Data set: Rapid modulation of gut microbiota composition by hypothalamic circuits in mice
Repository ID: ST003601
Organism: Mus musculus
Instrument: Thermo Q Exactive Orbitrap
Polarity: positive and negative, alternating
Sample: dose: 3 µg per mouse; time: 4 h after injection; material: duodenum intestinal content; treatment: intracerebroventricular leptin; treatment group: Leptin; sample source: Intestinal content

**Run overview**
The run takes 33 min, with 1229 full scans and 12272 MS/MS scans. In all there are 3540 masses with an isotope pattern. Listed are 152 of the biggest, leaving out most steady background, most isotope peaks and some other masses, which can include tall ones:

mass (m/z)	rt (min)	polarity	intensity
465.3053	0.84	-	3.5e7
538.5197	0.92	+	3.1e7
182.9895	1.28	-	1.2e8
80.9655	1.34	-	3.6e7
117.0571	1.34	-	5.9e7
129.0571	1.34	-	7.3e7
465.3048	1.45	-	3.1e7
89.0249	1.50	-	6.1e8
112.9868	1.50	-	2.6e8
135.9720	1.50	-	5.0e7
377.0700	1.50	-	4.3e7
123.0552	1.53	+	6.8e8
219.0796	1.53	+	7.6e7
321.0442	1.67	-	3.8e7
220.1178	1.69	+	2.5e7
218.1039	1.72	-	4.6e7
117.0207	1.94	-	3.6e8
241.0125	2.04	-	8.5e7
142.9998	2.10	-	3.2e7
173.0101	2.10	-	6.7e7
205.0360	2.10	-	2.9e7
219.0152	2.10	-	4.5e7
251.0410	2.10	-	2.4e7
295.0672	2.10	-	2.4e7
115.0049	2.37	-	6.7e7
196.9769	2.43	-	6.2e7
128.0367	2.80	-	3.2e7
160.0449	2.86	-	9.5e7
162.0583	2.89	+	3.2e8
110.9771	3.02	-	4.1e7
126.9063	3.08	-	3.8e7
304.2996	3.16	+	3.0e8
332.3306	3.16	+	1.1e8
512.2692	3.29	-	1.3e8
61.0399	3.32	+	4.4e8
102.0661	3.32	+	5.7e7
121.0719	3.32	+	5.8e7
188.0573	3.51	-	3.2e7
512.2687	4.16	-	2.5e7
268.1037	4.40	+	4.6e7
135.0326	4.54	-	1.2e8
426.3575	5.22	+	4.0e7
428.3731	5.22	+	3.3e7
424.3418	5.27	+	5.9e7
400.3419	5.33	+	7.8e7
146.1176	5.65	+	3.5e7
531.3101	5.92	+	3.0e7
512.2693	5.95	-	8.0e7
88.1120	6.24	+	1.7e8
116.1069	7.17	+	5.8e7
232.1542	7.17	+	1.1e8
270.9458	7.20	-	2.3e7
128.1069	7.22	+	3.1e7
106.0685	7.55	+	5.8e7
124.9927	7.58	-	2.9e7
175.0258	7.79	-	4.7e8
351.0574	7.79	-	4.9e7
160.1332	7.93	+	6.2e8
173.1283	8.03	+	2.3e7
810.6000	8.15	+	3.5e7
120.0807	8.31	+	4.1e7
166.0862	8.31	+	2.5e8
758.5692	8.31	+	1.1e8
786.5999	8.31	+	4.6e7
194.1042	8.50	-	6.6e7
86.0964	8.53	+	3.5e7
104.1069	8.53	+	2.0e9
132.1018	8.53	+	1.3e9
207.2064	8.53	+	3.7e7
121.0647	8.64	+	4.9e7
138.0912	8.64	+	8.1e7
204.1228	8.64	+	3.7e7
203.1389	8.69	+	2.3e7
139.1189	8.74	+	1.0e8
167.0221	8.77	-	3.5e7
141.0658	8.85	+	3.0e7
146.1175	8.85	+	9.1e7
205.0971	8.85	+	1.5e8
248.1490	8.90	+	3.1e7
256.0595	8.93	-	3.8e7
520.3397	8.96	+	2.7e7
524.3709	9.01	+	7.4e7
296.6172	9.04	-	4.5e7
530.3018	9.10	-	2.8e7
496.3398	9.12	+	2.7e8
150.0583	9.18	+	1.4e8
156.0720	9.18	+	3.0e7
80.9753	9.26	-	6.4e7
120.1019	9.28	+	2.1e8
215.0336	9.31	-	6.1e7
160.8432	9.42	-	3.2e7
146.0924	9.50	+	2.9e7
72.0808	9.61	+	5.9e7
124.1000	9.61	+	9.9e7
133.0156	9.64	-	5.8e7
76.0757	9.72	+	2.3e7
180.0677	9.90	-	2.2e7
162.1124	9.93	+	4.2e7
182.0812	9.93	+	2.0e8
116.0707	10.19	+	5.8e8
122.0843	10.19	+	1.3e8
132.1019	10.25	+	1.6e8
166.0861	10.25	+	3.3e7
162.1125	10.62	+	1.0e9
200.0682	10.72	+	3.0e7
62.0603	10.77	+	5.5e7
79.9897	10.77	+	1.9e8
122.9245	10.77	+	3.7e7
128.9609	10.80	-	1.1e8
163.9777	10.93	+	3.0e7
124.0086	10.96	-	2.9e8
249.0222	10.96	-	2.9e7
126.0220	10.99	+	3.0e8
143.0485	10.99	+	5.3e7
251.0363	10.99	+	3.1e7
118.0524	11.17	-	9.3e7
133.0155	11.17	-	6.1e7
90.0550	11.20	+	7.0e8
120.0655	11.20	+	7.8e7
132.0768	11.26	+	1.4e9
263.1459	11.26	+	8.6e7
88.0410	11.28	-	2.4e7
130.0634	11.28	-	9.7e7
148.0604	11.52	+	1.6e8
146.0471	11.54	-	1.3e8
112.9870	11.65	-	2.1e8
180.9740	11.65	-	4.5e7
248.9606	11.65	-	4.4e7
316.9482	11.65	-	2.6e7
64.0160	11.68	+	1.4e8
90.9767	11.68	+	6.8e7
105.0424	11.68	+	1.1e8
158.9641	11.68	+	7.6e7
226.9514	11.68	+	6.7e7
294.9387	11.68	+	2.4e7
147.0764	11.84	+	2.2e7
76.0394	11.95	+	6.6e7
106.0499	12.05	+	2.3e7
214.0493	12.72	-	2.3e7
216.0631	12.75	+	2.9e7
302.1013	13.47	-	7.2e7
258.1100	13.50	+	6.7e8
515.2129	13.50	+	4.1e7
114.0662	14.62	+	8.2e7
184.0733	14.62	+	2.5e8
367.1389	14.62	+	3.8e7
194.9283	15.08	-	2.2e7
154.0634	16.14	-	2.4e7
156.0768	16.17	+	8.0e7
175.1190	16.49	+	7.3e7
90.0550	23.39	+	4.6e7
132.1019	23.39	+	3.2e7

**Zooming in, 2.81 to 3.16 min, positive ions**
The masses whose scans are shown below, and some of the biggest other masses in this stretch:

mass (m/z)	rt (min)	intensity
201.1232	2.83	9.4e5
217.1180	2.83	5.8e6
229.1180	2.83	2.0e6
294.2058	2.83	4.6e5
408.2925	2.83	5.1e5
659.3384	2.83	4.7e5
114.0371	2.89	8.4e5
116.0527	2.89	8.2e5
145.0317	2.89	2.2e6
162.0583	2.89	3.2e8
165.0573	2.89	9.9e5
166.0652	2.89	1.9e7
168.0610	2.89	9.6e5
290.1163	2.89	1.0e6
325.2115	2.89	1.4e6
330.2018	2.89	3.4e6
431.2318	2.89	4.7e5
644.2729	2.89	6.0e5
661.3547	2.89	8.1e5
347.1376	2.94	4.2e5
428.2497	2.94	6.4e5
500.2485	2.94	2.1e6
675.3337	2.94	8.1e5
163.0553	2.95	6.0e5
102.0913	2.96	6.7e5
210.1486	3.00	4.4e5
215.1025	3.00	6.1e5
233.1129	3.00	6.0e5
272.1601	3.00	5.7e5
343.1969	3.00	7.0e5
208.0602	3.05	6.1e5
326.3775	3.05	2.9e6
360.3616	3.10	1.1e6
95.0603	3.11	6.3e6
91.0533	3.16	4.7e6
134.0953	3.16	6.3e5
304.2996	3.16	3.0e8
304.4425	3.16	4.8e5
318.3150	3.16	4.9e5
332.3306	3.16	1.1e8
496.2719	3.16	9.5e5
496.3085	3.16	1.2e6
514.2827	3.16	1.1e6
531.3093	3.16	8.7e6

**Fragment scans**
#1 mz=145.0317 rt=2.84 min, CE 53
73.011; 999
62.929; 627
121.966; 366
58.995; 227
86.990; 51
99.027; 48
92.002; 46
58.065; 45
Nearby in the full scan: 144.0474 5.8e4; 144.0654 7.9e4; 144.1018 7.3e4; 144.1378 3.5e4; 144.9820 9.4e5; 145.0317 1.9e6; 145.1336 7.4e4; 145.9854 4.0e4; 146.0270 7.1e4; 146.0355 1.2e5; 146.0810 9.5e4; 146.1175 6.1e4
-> Composition C6H9O2S+; not identified further. Another ion of the same compound would help confirm this.
Fragment ions: 58.995 = C2H3S+; 73.011 = C3H5S+; 86.990 = C3H3OS+; 99.027 = C5H7S+

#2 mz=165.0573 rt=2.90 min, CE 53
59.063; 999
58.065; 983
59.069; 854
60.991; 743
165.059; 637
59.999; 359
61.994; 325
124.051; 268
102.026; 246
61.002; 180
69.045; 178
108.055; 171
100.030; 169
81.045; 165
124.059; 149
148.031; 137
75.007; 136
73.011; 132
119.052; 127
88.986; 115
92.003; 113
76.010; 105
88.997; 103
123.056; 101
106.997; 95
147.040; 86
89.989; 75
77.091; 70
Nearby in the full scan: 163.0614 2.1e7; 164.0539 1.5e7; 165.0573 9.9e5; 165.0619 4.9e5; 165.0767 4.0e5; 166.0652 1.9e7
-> Precursor loses NH3 to 148.031, CH2O2 to 119.052.

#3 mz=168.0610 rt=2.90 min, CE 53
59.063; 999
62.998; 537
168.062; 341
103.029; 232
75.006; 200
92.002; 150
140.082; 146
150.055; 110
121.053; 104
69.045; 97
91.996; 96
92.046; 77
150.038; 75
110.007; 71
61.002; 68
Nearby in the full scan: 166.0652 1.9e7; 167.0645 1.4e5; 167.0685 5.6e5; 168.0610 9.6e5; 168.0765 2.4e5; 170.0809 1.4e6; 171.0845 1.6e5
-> By mass alone: 69.045 C3H5N2+.

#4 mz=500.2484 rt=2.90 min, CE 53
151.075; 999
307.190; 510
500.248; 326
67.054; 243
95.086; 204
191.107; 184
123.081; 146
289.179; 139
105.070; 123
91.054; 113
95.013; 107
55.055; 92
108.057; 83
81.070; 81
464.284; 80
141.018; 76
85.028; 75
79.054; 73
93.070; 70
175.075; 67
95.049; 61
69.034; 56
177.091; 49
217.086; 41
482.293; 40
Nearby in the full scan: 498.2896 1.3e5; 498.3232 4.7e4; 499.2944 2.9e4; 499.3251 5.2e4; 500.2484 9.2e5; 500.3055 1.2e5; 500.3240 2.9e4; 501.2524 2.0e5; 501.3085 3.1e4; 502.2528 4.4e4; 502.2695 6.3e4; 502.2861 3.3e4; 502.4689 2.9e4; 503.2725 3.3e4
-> Ion C24H38NO10+, likely [M+NH4]+ of C24H34O10; structure open.
Fragment ions: 55.055 = C4H7+; 67.054 = C5H7+; 69.034 = C4H5O+; 79.054 = C6H7+; 81.070 = C6H9+; 85.028 = C4H5O2+; 91.054 = C7H7+; 93.070 = C7H9+; 95.013 = C5H3O2+; 95.049 = C6H7O+; 95.086 = C7H11+; 105.070 = C8H9+; 123.081 = C8H11O+; 141.018 = C6H5O4+; 151.075 = C9H11O2+; 175.075 = C11H11O2+; 177.091 = C11H13O2+; 191.107 = C12H15O2+; 217.086 = C13H13O3+; 289.179 = C18H25O3+; 307.190 = C18H27O4+; 500.248 = C24H38NO10+ (precursor)

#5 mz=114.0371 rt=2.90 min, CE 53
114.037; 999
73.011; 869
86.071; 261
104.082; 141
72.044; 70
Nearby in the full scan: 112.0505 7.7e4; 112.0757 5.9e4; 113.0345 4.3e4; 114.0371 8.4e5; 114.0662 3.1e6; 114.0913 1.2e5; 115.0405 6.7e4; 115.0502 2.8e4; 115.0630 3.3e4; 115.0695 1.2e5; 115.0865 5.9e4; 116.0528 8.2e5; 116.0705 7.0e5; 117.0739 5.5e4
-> Composition C5H8NS+; not identified further.
Fragment ions: 73.011 = C3H5S+; 114.037 = C5H8NS+ (precursor)

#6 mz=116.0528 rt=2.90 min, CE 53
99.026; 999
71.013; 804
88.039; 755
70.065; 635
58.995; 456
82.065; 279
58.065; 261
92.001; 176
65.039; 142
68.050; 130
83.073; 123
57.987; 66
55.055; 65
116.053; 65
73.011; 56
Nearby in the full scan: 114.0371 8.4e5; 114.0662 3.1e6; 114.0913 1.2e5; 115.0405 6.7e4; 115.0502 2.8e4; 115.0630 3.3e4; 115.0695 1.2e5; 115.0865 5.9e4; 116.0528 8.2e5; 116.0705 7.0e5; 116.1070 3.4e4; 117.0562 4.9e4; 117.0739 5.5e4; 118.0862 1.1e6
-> Ion C5H10NS+, likely [M+H]+ of C5H9NS; structure open.
Fragment ions: 55.055 = C4H7+; 58.065 = C3H8N+; 58.995 = C2H3S+; 65.039 = C5H5+; 68.050 = C4H6N+; 70.065 = C4H8N+; 73.011 = C3H5S+; 82.065 = C5H8N+; 99.026 = C5H7S+; 116.053 = C5H10NS+ (precursor)

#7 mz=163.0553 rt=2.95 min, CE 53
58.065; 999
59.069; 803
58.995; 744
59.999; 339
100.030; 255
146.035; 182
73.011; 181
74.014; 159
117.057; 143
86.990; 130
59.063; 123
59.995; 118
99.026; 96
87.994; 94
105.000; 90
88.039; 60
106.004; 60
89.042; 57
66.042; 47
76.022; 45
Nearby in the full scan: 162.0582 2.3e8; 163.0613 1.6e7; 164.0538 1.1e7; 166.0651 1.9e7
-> By mass alone: 88.039 C3H6NO2+, 58.065 C3H8N+. The spectrum may be mixed.

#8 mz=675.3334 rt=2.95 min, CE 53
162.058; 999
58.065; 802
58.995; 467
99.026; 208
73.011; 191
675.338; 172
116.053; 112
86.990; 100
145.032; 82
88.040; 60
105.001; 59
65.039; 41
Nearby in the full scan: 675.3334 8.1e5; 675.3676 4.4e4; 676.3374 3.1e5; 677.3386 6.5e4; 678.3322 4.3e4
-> By mass alone: 88.040 C3H6NO2+, 58.065 C3H8N+.

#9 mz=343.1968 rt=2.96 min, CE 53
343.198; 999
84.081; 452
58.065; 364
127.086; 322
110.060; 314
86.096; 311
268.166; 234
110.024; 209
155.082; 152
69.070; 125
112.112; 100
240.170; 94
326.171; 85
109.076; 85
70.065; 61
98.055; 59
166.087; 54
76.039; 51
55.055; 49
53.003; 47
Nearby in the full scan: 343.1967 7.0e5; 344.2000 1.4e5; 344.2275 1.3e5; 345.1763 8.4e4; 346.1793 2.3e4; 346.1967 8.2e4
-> Tentative formulas, best first: C15H27N4O5+ 0.85. Top candidate: [M+H]+ of C15H26N4O5. If C15H27N4O5+: assigned ions: 326.171 C15H24N3O5+, 268.166 C13H22N3O3+, 240.170 C12H22N3O2+, 166.087 C9H12NO2+, 155.082 C7H11N2O2+, 127.086 C6H11N2O+, 112.112 C7H14N+, 110.060 C6H8NO+, 110.024 C5H4NO2+, 109.076 C6H9N2+, 86.096 C5H12N+, 84.081 C5H10N+, 76.039 C2H6NO2+, 70.065 C4H8N+, 69.070 C5H9+, 58.065 C3H8N+, 55.055 C4H7+, 53.003 C3HO+. Precursor loses NH3 to 326.171, C2H5NO2 to 268.166.

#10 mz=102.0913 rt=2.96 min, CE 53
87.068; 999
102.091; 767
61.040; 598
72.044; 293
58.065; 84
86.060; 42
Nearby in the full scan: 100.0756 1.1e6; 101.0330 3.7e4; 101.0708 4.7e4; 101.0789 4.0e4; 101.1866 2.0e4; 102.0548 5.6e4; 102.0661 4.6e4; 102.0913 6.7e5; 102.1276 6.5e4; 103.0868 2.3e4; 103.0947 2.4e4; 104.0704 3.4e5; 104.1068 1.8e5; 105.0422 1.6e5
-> Composition C5H12NO+; not identified further.
Fragment ions: 58.065 = C3H8N+; 72.044 = C3H6NO+; 86.060 = C4H8NO+; 102.091 = C5H12NO+ (precursor)

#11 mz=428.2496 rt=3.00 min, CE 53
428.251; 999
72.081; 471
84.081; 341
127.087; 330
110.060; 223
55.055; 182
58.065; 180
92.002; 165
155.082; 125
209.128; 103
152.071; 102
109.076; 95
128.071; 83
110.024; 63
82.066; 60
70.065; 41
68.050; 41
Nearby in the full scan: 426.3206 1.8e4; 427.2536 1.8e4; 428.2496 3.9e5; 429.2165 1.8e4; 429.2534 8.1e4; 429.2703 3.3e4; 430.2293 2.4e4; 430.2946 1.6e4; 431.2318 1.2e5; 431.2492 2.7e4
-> Tentative formulas, best first: C19H34N5O6+ 0.11. By mass alone: 155.082 C7H11N2O2+, 152.071 C8H10NO2+, 128.071 C6H10NO2+, 127.087 C6H11N2O+, 110.060 C6H8NO+, 110.024 C5H4NO2+, 109.076 C6H9N2+, 84.081 C5H10N+, 82.066 C5H8N+, 72.081 C4H10N+, 70.065 C4H8N+, 68.050 C4H6N+, 58.065 C3H8N+, 55.055 C4H7+. Possible markers: 84.081 (lysine or pipecolate immonium).

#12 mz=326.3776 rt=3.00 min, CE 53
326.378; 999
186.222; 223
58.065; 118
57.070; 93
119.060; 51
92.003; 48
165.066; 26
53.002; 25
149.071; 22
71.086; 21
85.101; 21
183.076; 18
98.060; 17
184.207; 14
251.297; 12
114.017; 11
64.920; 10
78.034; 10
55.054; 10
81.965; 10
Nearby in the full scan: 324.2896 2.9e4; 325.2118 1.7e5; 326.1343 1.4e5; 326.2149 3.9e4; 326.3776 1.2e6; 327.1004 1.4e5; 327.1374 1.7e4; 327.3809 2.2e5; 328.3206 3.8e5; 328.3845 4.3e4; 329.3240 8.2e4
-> [M]+ of C22H48N: Didecyl-dimethylammonium, CCCCCCCCCC[N+](C)(C)CCCCCCCCCC, or an isomer much like it.
Fragment ions: 55.054 = C4H7+; 57.070 = C4H9+; 58.065 = C3H8N+; 71.086 = C5H11+; 85.101 = C6H13+; 184.207 = C12H26N+; 186.222 = C12H28N+; 326.378 = C22H48N+ (precursor)

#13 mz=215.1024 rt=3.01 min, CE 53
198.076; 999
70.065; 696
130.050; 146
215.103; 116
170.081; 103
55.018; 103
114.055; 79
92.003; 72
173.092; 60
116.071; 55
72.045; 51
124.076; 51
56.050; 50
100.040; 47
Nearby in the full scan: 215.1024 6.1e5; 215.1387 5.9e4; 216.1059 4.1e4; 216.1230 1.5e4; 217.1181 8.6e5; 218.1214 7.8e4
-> Composition C9H15N2O4+; not identified further.
Fragment ions: 55.018 = C3H3O+; 56.050 = C3H6N+; 70.065 = C4H8N+; 72.045 = C3H6NO+; 100.040 = C4H6NO2+; 114.055 = C5H8NO2+; 116.071 = C5H10NO2+; 124.076 = C7H10NO+; 130.050 = C5H8NO3+; 170.081 = C8H12NO3+; 173.092 = C7H13N2O3+; 198.076 = C9H12NO4+; 215.103 = C9H15N2O4+ (precursor)

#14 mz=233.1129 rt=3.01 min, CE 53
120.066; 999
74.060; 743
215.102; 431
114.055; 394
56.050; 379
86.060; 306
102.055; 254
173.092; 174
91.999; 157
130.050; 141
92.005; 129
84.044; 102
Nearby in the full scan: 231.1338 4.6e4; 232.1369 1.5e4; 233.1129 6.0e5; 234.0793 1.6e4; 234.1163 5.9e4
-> Ion C9H17N2O5+, likely [M+H]+ of C9H16N2O5; structure open.
Chance of each structure for C9H16N2O5 [M+H]+: 2-[[(2S)-2-acetamidopropanoyl]amino]-3-hydroxybutanoic acid, CC(=O)NC(C)C(=O)NC(C(=O)O)C(C)O (in silico), p=0.14; 2-(2-acetamidopropanoylamino)-4-hydroxybutanoic acid, CC(=O)NC(C)C(=O)NC(CCO)C(=O)O, p=0.06; not listed, p=0.80
Fragment ions: 56.050 = C3H6N+; 74.060 = C3H8NO+; 84.044 = C4H6NO+; 86.060 = C4H8NO+; 102.055 = C4H8NO2+; 114.055 = C5H8NO2+; 120.066 = C4H10NO3+; 130.050 = C5H8NO3+; 173.092 = C7H13N2O3+

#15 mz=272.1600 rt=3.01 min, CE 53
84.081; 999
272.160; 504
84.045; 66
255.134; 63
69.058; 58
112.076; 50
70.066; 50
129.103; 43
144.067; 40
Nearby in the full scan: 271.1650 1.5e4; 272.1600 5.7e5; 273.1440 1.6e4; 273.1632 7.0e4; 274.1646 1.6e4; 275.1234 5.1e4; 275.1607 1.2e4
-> Best formula C12H21N3O4 as [M+H]+; not identified further.
Fragment ions: 70.066 = C4H8N+; 84.045 = C4H6NO+; 84.081 = C5H10N+; 112.076 = C6H10NO+; 129.103 = C6H13N2O+; 255.134 = C12H19N2O4+; 272.160 = C12H22N3O4+ (precursor)

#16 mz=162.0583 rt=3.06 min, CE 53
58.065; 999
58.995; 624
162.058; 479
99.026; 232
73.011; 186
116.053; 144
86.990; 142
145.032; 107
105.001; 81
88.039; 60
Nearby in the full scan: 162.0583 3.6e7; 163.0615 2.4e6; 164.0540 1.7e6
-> Composition C6H12NO2S+; not identified further.
Fragment ions: 58.065 = C3H8N+; 58.995 = C2H3S+; 73.011 = C3H5S+; 86.990 = C3H3OS+; 88.039 = C3H6NO2+; 99.026 = C5H7S+; 105.001 = C3H5O2S+; 116.053 = C5H10NS+; 145.032 = C6H9O2S+; 162.058 = C6H12NO2S+ (precursor)

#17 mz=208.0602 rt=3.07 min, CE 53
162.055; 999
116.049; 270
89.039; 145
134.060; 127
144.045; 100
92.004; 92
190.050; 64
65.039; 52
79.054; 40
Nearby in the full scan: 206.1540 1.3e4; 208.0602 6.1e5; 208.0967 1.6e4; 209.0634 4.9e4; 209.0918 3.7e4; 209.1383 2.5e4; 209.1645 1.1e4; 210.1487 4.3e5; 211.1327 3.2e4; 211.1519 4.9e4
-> Ion C10H10NO4+, likely [M+H]+ of C10H9NO4; structure open. Class: Indoles and derivatives.
Chance of each structure for C10H9NO4 [M+H]+: 2-(7-hydroxy-2-oxo-1,3-dihydroindol-3-yl)acetic acid, O=C(O)CC1C(=O)Nc2c(O)cccc21, p=0.14; 2-(6-hydroxy-2-oxo-1,3-dihydroindol-3-yl)acetic acid, O=C(O)CC1C(=O)Nc2cc(O)ccc21, p=0.05; 2-(5-hydroxy-2-oxo-1,3-dihydroindol-3-yl)acetic acid, O=C(O)CC1C(=O)Nc2ccc(O)cc21 (in silico), p=0.03; not listed, p=0.78
Fragment ions: 65.039 = C5H5+; 79.054 = C6H7+; 89.039 = C7H5+; 116.049 = C8H6N+; 134.060 = C8H8NO+; 144.045 = C9H6NO+; 162.055 = C9H8NO2+; 190.050 = C10H8NO3+

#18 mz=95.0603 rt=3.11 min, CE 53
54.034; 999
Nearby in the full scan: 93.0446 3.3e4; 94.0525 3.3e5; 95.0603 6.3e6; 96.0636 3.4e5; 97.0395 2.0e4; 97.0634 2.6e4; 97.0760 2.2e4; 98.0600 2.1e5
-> Composition C5H7N2+; not identified further.
Fragment ions: 54.034 = C3H4N+

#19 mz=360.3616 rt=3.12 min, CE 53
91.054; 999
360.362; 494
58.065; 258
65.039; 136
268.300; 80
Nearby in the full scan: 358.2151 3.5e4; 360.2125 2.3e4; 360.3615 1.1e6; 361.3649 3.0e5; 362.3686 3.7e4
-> [M]+ of C25H46N: Cetalkonium, CCCCCCCCCCCCCCCC[N+](C)(C)Cc1ccccc1, or an isomer much like it. Class: Benzene and substituted derivatives.
Fragment ions: 58.065 = C3H8N+; 65.039 = C5H5+; 91.054 = C7H7+; 268.300 = C18H38N+; 360.362 = C25H46N+ (precursor)

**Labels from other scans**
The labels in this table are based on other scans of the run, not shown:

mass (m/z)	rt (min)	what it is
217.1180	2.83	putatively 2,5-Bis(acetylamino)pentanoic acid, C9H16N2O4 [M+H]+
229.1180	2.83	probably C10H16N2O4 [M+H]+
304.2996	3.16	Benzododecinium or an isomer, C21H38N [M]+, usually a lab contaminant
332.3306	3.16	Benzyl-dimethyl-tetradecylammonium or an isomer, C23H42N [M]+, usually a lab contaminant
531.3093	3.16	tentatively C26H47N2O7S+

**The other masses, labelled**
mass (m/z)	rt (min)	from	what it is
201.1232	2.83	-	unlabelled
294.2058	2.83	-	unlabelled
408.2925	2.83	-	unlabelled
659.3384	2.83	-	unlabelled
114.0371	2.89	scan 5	C5H8NS+
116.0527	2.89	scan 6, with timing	C5H10NS+, probably an in-source fragment of the molecule that gives 162.0583 (C6H12NO2S+)
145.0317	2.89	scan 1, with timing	C6H9O2S+, probably an in-source fragment of the molecule that gives 162.0583 (C6H12NO2S+)
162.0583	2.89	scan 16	C6H12NO2S+
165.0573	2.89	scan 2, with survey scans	probably an isotope peak of 162.0583
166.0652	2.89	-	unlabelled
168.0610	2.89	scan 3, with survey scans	probably an isotope peak of 166.0652
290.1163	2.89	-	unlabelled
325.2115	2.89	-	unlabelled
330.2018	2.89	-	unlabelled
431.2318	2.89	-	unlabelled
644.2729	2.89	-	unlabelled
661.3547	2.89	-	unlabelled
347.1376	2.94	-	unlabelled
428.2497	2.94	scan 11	unlabelled
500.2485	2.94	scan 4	probably C24H34O10 [M+NH4]+
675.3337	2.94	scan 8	unlabelled
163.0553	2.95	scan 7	unlabelled
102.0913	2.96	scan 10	C5H12NO+
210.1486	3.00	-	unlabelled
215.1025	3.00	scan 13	C9H15N2O4+
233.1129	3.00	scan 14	probably C9H16N2O5 [M+H]+
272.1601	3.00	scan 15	probably C12H21N3O4 [M+H]+
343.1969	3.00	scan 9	unlabelled
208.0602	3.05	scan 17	probably C10H9NO4 [M+H]+
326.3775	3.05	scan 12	Didecyl-dimethylammonium or an isomer, C22H48N [M]+, usually a lab contaminant
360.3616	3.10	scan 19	Cetalkonium or an isomer, C25H46N [M]+, usually a lab contaminant
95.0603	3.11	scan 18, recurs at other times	C5H7N2+ (perhaps background, or a peak's tail)
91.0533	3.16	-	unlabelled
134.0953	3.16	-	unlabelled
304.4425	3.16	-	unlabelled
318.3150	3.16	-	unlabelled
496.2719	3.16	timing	probably [M+H-H2O]+ of the molecule that gives 531.3093 (tentatively C26H43NO7S)
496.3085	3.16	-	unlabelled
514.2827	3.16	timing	probably [M+H]+ of the molecule that gives 531.3093 (tentatively C26H43NO7S)

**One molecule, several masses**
- At 3.16 min, 3 masses probably come from one molecule, C26H43NO7S: 531.3093 [M+NH4]+, 514.2827 [M+H]+ and 496.2719 [M+H-H2O]+.